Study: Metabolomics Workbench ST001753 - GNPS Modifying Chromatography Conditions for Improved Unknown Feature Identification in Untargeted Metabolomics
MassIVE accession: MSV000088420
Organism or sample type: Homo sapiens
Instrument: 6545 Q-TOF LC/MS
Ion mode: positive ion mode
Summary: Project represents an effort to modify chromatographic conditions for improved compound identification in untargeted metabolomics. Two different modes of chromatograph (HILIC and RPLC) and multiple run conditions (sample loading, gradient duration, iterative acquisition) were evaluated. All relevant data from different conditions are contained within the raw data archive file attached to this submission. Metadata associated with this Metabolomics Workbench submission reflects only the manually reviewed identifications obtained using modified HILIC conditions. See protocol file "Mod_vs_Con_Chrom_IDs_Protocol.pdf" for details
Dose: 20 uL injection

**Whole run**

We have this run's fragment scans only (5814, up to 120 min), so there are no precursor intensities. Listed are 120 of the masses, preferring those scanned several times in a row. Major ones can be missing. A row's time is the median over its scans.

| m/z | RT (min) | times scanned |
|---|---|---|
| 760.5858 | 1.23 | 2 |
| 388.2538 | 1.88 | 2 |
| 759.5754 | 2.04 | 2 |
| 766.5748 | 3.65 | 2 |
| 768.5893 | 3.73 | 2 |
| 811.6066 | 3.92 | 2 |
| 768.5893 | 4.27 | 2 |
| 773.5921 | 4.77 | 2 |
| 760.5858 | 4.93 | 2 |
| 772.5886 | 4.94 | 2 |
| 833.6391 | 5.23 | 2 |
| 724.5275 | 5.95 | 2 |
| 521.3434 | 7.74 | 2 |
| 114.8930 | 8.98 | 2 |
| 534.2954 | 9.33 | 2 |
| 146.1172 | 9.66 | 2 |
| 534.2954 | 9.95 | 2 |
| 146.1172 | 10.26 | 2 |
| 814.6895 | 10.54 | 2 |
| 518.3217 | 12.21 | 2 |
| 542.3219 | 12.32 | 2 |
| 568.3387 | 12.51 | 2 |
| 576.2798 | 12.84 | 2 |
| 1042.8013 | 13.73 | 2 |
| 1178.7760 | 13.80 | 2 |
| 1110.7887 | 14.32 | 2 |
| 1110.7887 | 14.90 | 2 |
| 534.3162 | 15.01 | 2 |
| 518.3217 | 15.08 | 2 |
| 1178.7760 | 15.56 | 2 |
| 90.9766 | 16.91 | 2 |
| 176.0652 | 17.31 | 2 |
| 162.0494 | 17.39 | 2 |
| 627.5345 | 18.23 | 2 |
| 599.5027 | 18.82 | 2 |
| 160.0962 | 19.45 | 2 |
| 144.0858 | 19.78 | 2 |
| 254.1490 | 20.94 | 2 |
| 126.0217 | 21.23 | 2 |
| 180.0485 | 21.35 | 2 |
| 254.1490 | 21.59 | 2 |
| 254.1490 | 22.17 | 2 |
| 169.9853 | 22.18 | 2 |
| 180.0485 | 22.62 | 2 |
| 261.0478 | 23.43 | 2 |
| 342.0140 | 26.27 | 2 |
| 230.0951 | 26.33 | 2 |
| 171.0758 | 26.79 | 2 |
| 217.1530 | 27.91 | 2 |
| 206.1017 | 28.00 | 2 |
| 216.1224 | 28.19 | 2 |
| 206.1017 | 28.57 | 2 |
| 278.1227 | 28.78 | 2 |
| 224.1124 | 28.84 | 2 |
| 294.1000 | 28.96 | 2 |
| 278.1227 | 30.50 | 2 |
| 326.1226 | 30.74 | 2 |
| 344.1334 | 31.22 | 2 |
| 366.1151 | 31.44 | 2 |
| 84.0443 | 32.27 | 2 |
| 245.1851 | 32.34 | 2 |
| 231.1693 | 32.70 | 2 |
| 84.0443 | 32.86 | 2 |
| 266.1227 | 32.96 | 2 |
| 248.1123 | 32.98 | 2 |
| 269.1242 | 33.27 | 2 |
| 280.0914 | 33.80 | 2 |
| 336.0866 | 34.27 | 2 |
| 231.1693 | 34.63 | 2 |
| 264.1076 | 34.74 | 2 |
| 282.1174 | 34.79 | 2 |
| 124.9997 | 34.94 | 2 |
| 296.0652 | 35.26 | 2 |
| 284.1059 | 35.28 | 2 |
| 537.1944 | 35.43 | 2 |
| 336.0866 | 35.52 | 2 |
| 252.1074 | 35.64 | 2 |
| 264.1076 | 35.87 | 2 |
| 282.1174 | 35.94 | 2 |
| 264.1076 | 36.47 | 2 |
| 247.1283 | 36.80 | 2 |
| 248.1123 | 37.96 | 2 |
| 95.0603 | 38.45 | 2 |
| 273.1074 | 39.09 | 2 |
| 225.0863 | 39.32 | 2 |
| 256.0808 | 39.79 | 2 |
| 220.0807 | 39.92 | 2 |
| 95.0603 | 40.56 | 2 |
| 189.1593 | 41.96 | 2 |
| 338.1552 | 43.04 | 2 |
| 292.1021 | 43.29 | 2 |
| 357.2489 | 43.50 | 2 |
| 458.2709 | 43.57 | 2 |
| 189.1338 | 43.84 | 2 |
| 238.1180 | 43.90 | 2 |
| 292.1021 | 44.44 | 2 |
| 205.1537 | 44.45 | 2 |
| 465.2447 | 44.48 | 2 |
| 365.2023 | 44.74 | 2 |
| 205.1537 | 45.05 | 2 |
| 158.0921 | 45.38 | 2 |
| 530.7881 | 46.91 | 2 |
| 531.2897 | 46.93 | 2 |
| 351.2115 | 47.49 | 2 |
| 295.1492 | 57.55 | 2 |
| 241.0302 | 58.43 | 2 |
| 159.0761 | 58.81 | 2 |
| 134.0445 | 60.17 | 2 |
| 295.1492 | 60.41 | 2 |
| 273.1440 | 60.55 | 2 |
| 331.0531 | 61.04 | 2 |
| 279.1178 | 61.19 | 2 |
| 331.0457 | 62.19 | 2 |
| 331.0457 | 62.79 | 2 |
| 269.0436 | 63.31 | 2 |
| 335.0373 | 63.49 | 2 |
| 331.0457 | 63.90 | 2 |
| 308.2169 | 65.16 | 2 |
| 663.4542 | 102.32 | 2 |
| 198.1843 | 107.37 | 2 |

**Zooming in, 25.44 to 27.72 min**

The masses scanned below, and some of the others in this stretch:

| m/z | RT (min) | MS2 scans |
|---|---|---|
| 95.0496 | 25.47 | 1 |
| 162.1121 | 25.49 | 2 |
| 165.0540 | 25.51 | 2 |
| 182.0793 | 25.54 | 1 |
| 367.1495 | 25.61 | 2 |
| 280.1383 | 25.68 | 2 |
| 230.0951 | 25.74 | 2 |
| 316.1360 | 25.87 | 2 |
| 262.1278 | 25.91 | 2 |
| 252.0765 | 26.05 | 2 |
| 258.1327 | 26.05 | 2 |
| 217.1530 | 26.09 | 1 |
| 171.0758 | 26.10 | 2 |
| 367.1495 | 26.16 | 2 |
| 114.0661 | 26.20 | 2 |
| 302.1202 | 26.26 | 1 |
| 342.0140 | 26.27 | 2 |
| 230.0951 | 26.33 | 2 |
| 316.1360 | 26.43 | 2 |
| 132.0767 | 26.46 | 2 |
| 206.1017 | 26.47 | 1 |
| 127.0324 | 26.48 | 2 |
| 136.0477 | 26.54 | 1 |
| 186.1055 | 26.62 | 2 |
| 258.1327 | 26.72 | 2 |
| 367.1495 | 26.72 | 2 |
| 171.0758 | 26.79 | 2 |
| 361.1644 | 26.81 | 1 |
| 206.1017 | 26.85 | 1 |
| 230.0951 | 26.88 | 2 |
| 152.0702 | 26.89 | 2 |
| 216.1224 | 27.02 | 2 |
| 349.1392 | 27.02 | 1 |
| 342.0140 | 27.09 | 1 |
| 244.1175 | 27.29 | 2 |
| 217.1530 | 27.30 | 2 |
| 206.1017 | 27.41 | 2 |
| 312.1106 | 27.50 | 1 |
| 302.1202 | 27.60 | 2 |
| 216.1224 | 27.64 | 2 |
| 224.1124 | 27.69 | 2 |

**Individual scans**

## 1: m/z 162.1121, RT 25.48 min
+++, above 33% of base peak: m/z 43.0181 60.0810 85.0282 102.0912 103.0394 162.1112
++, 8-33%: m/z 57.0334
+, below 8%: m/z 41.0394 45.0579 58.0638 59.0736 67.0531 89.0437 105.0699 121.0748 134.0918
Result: Ion formula C7H16NO3+; adduct and structure open. (p = 1.00). Class: Organonitrogen compounds.
Fragment ions:
- 162.1112: C7H16NO3+ (precursor)
- 103.0394: C4H7O3+
- 102.0912: C5H12NO+
- 85.0282: C4H5O2+
- 60.0810: C3H10N+
- 57.0334: C3H5O+
- 43.0181: C2H3O+
- 41.0394: C3H5+

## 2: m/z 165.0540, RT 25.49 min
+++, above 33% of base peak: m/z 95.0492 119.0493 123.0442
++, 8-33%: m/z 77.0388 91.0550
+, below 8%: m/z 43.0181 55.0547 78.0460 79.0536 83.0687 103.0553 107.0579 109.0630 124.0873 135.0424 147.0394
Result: Level 3: related to the [M+H-H2O]+ ion of Tropic acid, O=C(O)C(CO)c1ccccc1, with +O (+15.9949 Da). Ion formula C9H9O3+. Likely change: an extra oxygen (hydroxylated or oxidized form). Treat the relationship as a lead only.
Fragment ions:
- 123.0442: C7H7O2+
- 119.0493: C8H7O+
- 95.0492: C6H7O+
- 91.0550: C7H7+
- 79.0536: C6H7+
- 77.0388: C6H5+

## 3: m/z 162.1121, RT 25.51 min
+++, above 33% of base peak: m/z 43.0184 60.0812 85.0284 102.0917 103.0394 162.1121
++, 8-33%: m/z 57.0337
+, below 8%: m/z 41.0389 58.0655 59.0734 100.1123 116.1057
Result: Ion formula C7H16NO3+; adduct and structure open. (p = 1.00). Class: Organonitrogen compounds.
Fragment ions:
- 162.1121: C7H16NO3+ (precursor)
- 103.0394: C4H7O3+
- 102.0917: C5H12NO+
- 85.0284: C4H5O2+
- 60.0812: C3H10N+
- 58.0655: C3H8N+
- 57.0337: C3H5O+
- 43.0184: C2H3O+

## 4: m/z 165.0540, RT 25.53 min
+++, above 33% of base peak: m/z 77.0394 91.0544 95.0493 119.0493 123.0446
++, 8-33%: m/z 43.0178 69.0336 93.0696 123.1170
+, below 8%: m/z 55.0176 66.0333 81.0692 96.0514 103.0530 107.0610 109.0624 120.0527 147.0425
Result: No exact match. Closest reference: Tropic acid, O=C(O)C(CO)c1ccccc1 ([M+H-H2O]+ 149.0597), shifted by +15.9949 (+O). That gives C9H9O3+. The link is tentative.
Fragment ions:
- 123.0446: C7H7O2+
- 119.0493: C8H7O+
- 95.0493: C6H7O+
- 93.0696: C7H9+
- 91.0544: C7H7+
- 77.0394: C6H5+

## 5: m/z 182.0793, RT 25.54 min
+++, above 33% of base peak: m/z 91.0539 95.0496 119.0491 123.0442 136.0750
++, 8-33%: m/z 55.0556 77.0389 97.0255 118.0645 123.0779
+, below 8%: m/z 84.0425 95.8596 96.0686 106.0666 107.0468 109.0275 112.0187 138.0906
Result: Likely Tyrosine, NC(Cc1ccc(O)cc1)C(=O)O (C9H11NO3, [M+H]+). (p = 0.87). Class: Carboxylic acids and derivatives.
Fragment ions:
- 138.0906: C8H12NO+
- 136.0750: C8H10NO+ tyrosine immonium
- 123.0442: C7H7O2+
- 119.0491: C8H7O+
- 118.0645: C8H8N+
- 109.0275: C6H5O2+
- 95.0496: C6H7O+ (piece *c1ccc(O)cc1)
- 91.0539: C7H7+ benzyl/tropylium
- 77.0389: C6H5+ phenyl
Candidates for C9H11NO3 [M+H]+, with the chance of each:
- Tyrosine, NC(Cc1ccc(O)cc1)C(=O)O 87%
- something else 13%

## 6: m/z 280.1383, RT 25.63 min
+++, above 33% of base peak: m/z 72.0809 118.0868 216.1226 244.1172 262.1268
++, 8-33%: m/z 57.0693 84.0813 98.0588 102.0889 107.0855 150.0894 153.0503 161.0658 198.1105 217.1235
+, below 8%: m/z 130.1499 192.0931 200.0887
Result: Ion C11H22NO7+, likely [M+H]+ of C11H21NO7; structure open. (p = 0.95). Class: Carboxylic acids and derivatives.
Fragment ions:
- 262.1268: C11H20NO6+
- 244.1172: C11H18NO5+
- 216.1226: C10H18NO4+
- 118.0868: C5H12NO2+
- 107.0855: C8H11+
- 84.0813: C5H10N+
- 72.0809: C4H10N+
- 57.0693: C4H9+
Candidates for C11H21NO7 [M+H]+, with the chance of each:
- CC(C)C(NCC(=O)C(O)C(O)C(O)CO)C(=O)O 10%
- N-(1-Deoxy-1-fructosyl)valine, CC(C)C(NCC1(O)OC(CO)C(O)C1O)C(=O)O 8%
- N-(1-deoxy-fructopyranos-1-yl)-valine betaine, CC(C)C(NCC1(O)OCC(O)C(O)C1O)C(=O)O 3%
- something else 79%

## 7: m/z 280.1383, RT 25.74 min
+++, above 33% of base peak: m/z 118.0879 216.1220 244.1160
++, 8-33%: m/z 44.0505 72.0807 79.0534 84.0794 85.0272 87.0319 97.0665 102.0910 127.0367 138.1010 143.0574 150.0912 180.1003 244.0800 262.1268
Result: Ion C11H22NO7+, likely [M+H]+ of C11H21NO7; structure open. (p = 0.93). Class: Carboxylic acids and derivatives.
Fragment ions:
- 262.1268: C11H20NO6+
- 216.1220: C10H18NO4+
- 150.0912: C9H12NO+
- 102.0910: C5H12NO+
- 79.0534: C6H7+
- 72.0807: C4H10N+
- 44.0505: C2H6N+
Candidates for C11H21NO7 [M+H]+, with the chance of each:
- CC(C)C(NCC(=O)C(O)C(O)C(O)CO)C(=O)O 10%
- N-(1-Deoxy-1-fructosyl)valine, CC(C)C(NCC1(O)OC(CO)C(O)C1O)C(=O)O 8%
- N-(1-deoxy-fructopyranos-1-yl)-valine betaine, CC(C)C(NCC1(O)OCC(O)C(O)C1O)C(=O)O 3%
- something else 79%

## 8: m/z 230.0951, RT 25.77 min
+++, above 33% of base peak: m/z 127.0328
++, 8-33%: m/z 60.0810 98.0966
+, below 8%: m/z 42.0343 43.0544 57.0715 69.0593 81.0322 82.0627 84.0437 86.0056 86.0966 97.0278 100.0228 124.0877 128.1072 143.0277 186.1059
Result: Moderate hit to Ergothioneine, C[N+](C)(C)C(Cc1c[nH]c(=S)[nH]1)C(=O)[O-]; C9H15N3O2S as [M+H]+. The formula is firmer than the structure. Compound class: Organic acids and derivatives / Carboxylic acids and derivatives.
Fragment ions:
- 186.1059: C8H16N3S+
- 143.0277: C5H7N2OS+
- 127.0328: C5H7N2S+
- 86.0056: C3H4NS+
- 60.0810: C3H10N+
- 42.0343: C2H4N+

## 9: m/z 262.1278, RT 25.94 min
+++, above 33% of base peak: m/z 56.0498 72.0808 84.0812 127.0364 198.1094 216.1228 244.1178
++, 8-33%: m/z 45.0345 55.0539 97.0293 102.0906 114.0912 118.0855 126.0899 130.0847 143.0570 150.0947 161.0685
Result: Ion formula C11H20NO6+; adduct and structure open. (p = 1.00). Class: Carboxylic acids and derivatives.
Fragment ions:
- 244.1178: C11H18NO5+
- 216.1228: C10H18NO4+
- 118.0855: C5H12NO2+
- 114.0912: C6H12NO+
- 102.0906: C5H12NO+
- 97.0293: C5H5O2+
- 84.0812: C5H10N+
- 72.0808: C4H10N+
- 56.0498: C3H6N+
- 55.0539: C4H7+
- 45.0345: C2H5O+
Candidates for C11H21NO7 [M+H-H2O]+, with the chance of each:
- N-(1-Deoxy-1-fructosyl)valine, CC(C)C(NCC1(O)OC(CO)C(O)C1O)C(=O)O 15%
- CC(C)C(NCC(=O)C(O)C(O)C(O)CO)C(=O)O 10%
- N-(1-deoxy-fructopyranos-1-yl)-valine betaine, CC(C)C(NCC1(O)OCC(O)C(O)C1O)C(=O)O 4%
- something else 71%

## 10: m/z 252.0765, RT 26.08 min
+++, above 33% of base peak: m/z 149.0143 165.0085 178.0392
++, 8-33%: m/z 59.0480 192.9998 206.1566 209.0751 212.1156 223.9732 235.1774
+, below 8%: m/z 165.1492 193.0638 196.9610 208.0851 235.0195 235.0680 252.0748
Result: Likely Ergothioneine, C[N+](C)(C)C(Cc1cnc([S-])[nH]1)C(=O)O (C9H15N3O2S, [M+Na]+). (p = 0.73). Class: Carboxylic acids and derivatives. Another ion of the same compound would help confirm this.
Fragment ions:
- 252.0748: C9H15N3NaO2S+ (precursor)
- 165.0085: C5H6N2NaOS+
- 149.0143: C5H6N2NaS+

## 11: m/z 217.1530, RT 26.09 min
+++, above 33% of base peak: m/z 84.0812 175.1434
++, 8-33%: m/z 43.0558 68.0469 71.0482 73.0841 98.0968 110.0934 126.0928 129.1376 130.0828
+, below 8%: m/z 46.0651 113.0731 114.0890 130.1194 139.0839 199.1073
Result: Tentative composition C10H21N2O3+. (p = 0.65). Class: Carboxylic acids and derivatives.
Fragment ions:
- 175.1434: C8H19N2O2+
- 129.1376: C7H17N2+
- 98.0968: C6H12N+
- 84.0812: C5H10N+
- 71.0482: C4H7O+
- 46.0651: C2H8N+

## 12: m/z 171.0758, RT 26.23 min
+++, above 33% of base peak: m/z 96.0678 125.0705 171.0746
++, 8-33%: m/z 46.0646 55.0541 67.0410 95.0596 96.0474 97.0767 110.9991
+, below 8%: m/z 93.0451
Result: [M+H]+ of C7H10N2O3; best candidate, uncertain: 1-methyl-5-imidazolelactic acid, Cn1cncc1CC(O)C(=O)O. (p = 0.54). Class: Azoles.
Fragment ions:
- 171.0746: C7H11N2O3+ (precursor)
- 125.0705: C6H9N2O+
- 97.0767: C5H9N2+
- 95.0596: C5H7N2+
- 93.0451: C5H5N2+
- 55.0541: C4H7+
- 46.0646: C2H8N+
Candidates for C7H10N2O3 [M+H]+, with the chance of each:
- 1-methyl-5-imidazolelactic acid, Cn1cncc1CC(O)C(=O)O 54%
- 2-hydroxy-3-(1-methylimidazol-4-yl)propanoic acid, Cn1cnc(CC(O)C(=O)O)c1 7%
- something else 39%

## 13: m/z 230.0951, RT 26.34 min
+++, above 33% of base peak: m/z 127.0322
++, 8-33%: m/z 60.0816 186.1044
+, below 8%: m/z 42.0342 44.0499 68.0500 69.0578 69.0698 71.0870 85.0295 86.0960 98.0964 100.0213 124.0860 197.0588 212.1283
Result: Level 3: C9H15N3O2S | [M+H]+ | Ergothioneine or isomer | C[N+](C)(C)C(Cc1c[nH]c(=S)[nH]1)C(=O)[O-]. Class: Organic acids and derivatives / Carboxylic acids and derivatives.
Fragment ions:
- 127.0322: C5H7N2S+
- 100.0213: C4H6NS+
- 68.0500: C4H6N+
- 60.0816: C3H10N+
- 42.0342: C2H4N+

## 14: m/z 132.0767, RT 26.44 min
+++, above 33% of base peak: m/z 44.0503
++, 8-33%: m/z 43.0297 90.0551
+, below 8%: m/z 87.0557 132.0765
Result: [M+H]+ of C4H9N3O2: Creatine, CN(CC(=O)O)C(=N)N. (p = 0.91). Class: Carboxylic acids and derivatives.
Fragment ions:
- 132.0765: C4H10N3O2+ (precursor)
- 90.0551: C3H8NO2+
- 44.0503: C2H6N+
Candidates for C4H9N3O2 [M+H]+, with the chance of each:
- Creatine, CN(CC(=O)O)C(=N)N 91%
- something else 9%

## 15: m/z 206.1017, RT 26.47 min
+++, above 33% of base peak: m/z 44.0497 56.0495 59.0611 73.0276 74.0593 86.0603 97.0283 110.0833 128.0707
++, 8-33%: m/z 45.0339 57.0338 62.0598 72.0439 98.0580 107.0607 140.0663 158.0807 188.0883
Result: Ion C8H16NO5+, likely [M+H]+ of C8H15NO5; structure open. (p = 0.78).
Fragment ions:
- 158.0807: C7H12NO3+
- 128.0707: C6H10NO2+
- 97.0283: C5H5O2+
- 86.0603: C4H8NO+
- 74.0593: C3H8NO+
- 73.0276: C3H5O2+
- 72.0439: C3H6NO+
- 62.0598: C2H8NO+
- 57.0338: C3H5O+
- 56.0495: C3H6N+
- 45.0339: C2H5O+
- 44.0497: C2H6N+
Candidates for C8H15NO5 [M+H]+, with the chance of each:
- 1-Deoxy-N-acetylglucosamine, CC(=O)NC1COC(CO)C(O)C1O 14%
- CCN=CC(=O)C(O)C(O)C(O)CO (in silico) 3%
- something else 83%

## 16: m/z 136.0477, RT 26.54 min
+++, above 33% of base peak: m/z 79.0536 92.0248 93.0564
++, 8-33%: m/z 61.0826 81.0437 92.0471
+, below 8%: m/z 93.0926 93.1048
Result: Tentative composition C4H7N3NaO+. Some main peaks are unassigned, so the spectrum may be mixed.

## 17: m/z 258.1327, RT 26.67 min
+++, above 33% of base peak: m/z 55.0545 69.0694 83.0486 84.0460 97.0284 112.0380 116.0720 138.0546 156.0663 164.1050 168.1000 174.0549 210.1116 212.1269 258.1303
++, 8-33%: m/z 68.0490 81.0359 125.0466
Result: Ion formula C12H20NO5+; adduct and structure open. (p = 0.99). Class: Carboxylic acids and derivatives.
Fragment ions:
- 212.1269: C11H18NO3+
- 210.1116: C11H16NO3+
- 174.0549: C10H8NO2+
- 156.0663: C7H10NO3+
- 138.0546: C7H8NO2+
- 125.0466: C6H7NO2+•
- 97.0284: C5H5O2+
- 83.0486: C5H7O+
- 69.0694: C5H9+
- 68.0490: C4H6N+
- 55.0545: C4H7+

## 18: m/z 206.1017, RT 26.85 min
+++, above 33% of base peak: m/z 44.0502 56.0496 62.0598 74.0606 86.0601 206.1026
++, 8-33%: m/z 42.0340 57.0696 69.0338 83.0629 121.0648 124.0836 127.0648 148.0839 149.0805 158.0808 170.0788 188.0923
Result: Ion C8H16NO5+, likely [M+H]+ of C8H15NO5; structure open. (p = 0.75).
Fragment ions:
- 206.1026: C8H16NO5+ (precursor)
- 188.0923: C8H14NO4+
- 158.0808: C7H12NO3+
- 149.0805: C6H13O4+
- 86.0601: C4H8NO+
- 74.0606: C3H8NO+
- 69.0338: C4H5O+
- 62.0598: C2H8NO+
- 57.0696: C4H9+
- 56.0496: C3H6N+
- 44.0502: C2H6N+
- 42.0340: C2H4N+

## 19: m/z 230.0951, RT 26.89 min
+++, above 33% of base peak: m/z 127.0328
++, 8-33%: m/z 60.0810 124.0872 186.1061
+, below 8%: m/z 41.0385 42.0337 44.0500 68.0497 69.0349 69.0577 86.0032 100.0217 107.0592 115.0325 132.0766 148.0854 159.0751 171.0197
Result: Formula C9H16N3O2S, ion [M]+. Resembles Ergothioneine (C[N+](C)(C)C(Cc1c[nH]c(=S)[nH]1)C(=O)O) but not peak for peak; possibly an isomer. (Organic acids and derivatives > Carboxylic acids and derivatives).
Fragment ions:
- 186.1061: C8H16N3S+
- 127.0328: C5H7N2S+
- 100.0217: C4H6NS+
- 68.0497: C4H6N+
- 60.0810: C3H10N+

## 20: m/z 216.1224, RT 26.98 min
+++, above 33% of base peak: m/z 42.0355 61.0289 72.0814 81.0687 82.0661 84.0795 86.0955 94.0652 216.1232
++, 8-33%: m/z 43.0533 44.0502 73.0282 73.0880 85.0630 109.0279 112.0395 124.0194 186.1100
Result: Ion formula C10H18NO4+; adduct and structure open. Possibly formed in the source. (p = 0.97).
Fragment ions:
- 216.1232: C10H18NO4+ (precursor)
- 112.0395: C5H6NO2+
- 109.0279: C6H5O2+
- 94.0652: C6H8N+
- 86.0955: C5H12N+
- 73.0282: C3H5O2+
- 72.0814: C4H10N+
- 61.0289: C2H5O2+
- 44.0502: C2H6N+
- 43.0533: C3H7+

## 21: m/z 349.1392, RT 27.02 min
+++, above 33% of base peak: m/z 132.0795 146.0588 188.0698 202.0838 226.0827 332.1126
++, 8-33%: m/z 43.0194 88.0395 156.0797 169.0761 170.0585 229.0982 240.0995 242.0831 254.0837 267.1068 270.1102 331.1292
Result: Ion C17H21N2O6+, likely [M+H]+ of C17H20N2O6; structure open. (p = 0.92).
Fragment ions:
- 332.1126: C17H18NO6+
- 331.1292: C17H19N2O5+
- 270.1102: C13H18O6+•
- 240.0995: C12H16O5+•
- 229.0982: C13H13N2O2+
- 226.0827: C11H14O5+•
- 188.0698: C11H10NO2+
- 169.0761: C11H9N2+
- 156.0797: C11H10N+
- 88.0395: C3H6NO2+
Candidates for C17H20N2O6 [M+H]+, with the chance of each:
- O=C(O)CCCC(NC(Cc1c[nH]c2ccccc12)C(=O)O)C(=O)O 22%
- CC(=O)OC(C)C(NC(Cc1c[nH]c2ccccc12)C(=O)O)C(=O)O 4%
- something else 74%

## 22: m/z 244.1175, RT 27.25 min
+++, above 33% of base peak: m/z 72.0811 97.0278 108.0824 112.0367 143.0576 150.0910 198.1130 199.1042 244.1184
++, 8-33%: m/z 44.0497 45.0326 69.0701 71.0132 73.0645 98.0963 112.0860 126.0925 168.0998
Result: Ion C11H18NO5+, likely [M+H]+ of C11H17NO5; structure open. (p = 0.83).
Fragment ions:
- 244.1184: C11H18NO5+ (precursor)
- 198.1130: C10H16NO3+
- 150.0910: C9H12NO+
- 98.0963: C6H12N+
- 97.0278: C5H5O2+
- 73.0645: C4H9O+
- 72.0811: C4H10N+
- 71.0132: C3H3O2+
- 69.0701: C5H9+
- 45.0326: C2H5O+
- 44.0497: C2H6N+

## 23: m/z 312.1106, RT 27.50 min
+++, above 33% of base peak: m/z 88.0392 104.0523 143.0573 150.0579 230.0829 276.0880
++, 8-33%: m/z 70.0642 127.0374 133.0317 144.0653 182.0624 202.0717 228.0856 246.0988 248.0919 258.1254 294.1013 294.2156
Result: Ion C11H22NO7S+, likely [M+H]+ of C11H21NO7S; structure open. (p = 0.80). Class: Carboxylic acids and derivatives.
Fragment ions:
- 294.1013: C11H20NO6S+
- 276.0880: C11H18NO5S+
- 230.0829: C10H16NO3S+
- 228.0856: C10H14NO5+
- 202.0717: C8H12NO5+
- 182.0624: C9H12NOS+
- 150.0579: C5H12NO2S+
- 144.0653: C6H10NO3+
- 133.0317: C5H9O2S+
- 104.0523: C4H10NS+
- 88.0392: C3H6NO2+
- 70.0642: C4H8N+

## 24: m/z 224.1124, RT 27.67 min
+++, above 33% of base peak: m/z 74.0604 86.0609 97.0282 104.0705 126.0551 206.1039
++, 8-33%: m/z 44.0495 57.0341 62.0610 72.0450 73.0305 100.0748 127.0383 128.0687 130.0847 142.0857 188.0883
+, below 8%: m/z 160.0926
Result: Ion C8H18NO6+, likely [M+H]+ of C8H17NO6; structure open. (p = 0.99). Class: Organooxygen compounds.
Fragment ions:
- 142.0857: C7H12NO2+
- 127.0383: C6H7O3+
- 126.0551: C6H8NO2+
- 104.0705: C4H10NO2+
- 100.0748: C5H10NO+
- 97.0282: C5H5O2+
- 86.0609: C4H8NO+
- 74.0604: C3H8NO+
- 72.0450: C3H6NO+
- 57.0341: C3H5O+
- 44.0495: C2H6N+
Candidates for C8H17NO6 [M+H]+, with the chance of each:
- 6-[(2-hydroxyethylamino)methyl]oxane-2,3,4,5-tetrol, OCCNCC1OC(O)C(O)C(O)C1O 10%
- 2,3,4,5-tetrahydroxy-6-(2-hydroxyethylamino)hexanal, O=CC(O)C(O)C(O)C(O)CNCCO 9%
- O=CC(NCCO)C(O)C(O)C(O)CO (in silico) 7%
- something else 74%

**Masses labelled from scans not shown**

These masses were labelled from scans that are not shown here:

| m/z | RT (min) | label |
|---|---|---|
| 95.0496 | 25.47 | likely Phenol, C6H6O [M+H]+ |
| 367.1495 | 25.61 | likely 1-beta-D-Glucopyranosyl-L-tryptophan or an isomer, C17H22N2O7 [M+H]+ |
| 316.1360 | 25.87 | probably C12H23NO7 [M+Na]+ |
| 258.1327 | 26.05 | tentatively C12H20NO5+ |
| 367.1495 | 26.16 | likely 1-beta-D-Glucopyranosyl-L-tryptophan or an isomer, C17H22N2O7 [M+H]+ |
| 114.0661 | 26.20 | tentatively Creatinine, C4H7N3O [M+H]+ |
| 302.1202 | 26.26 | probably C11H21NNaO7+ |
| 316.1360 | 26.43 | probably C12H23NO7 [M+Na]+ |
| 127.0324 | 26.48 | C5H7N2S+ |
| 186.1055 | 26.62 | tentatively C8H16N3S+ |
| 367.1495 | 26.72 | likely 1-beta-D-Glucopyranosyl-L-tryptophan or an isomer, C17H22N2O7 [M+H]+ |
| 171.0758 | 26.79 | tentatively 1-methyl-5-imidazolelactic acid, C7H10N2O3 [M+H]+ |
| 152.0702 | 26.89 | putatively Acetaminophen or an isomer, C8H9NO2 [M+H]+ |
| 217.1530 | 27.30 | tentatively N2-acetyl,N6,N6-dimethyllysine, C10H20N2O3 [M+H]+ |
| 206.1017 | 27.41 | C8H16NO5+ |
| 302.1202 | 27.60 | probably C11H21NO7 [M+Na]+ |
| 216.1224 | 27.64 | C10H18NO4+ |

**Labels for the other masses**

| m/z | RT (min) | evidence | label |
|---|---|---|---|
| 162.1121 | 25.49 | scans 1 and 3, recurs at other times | C7H16NO3+ (perhaps background, or a peak's tail) |
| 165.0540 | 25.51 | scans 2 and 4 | C9H9O3+ |
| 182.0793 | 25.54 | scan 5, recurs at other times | likely Tyrosine, C9H11NO3 [M+H]+ (perhaps background, or a peak's tail) |
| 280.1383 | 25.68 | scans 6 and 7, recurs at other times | probably C11H21NO7 [M+H]+ (perhaps background, or a peak's tail) |
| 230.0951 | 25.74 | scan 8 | tentatively Ergothioneine or an isomer, C9H15N3O2S [M+H]+ |
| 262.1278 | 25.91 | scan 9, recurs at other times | C11H20NO6+ (perhaps background, or a peak's tail) |
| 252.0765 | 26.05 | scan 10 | likely Ergothioneine, C9H15N3O2S [M+Na]+ |
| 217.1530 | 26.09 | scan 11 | tentatively C10H21N2O3+ |
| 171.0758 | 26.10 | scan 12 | tentatively 1-methyl-5-imidazolelactic acid, C7H10N2O3 [M+H]+ |
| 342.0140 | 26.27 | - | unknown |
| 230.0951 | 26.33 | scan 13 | tentatively Ergothioneine or an isomer, C9H15N3O2S [M+H]+ |
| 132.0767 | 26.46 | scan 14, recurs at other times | Creatine, C4H9N3O2 [M+H]+ (perhaps background, or a peak's tail) |
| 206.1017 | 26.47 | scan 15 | probably C8H15NO5 [M+H]+ |
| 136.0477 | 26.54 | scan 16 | tentatively C4H7N3NaO+ (the spectrum may be mixed) |
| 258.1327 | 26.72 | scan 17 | C12H20NO5+ |
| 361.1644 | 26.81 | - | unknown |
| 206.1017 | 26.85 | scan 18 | probably C8H15NO5 [M+H]+ |
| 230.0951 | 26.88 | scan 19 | tentatively Ergothioneine or an isomer, C9H16N3O2S [M]+ |
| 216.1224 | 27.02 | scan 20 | C10H18NO4+ |
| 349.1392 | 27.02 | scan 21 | probably C17H20N2O6 [M+H]+ |
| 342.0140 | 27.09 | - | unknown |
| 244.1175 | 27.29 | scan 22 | probably C11H17NO5 [M+H]+ |
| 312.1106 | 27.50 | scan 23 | probably C11H21NO7S [M+H]+ |
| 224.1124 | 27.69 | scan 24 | probably C8H17NO6 [M+H]+ |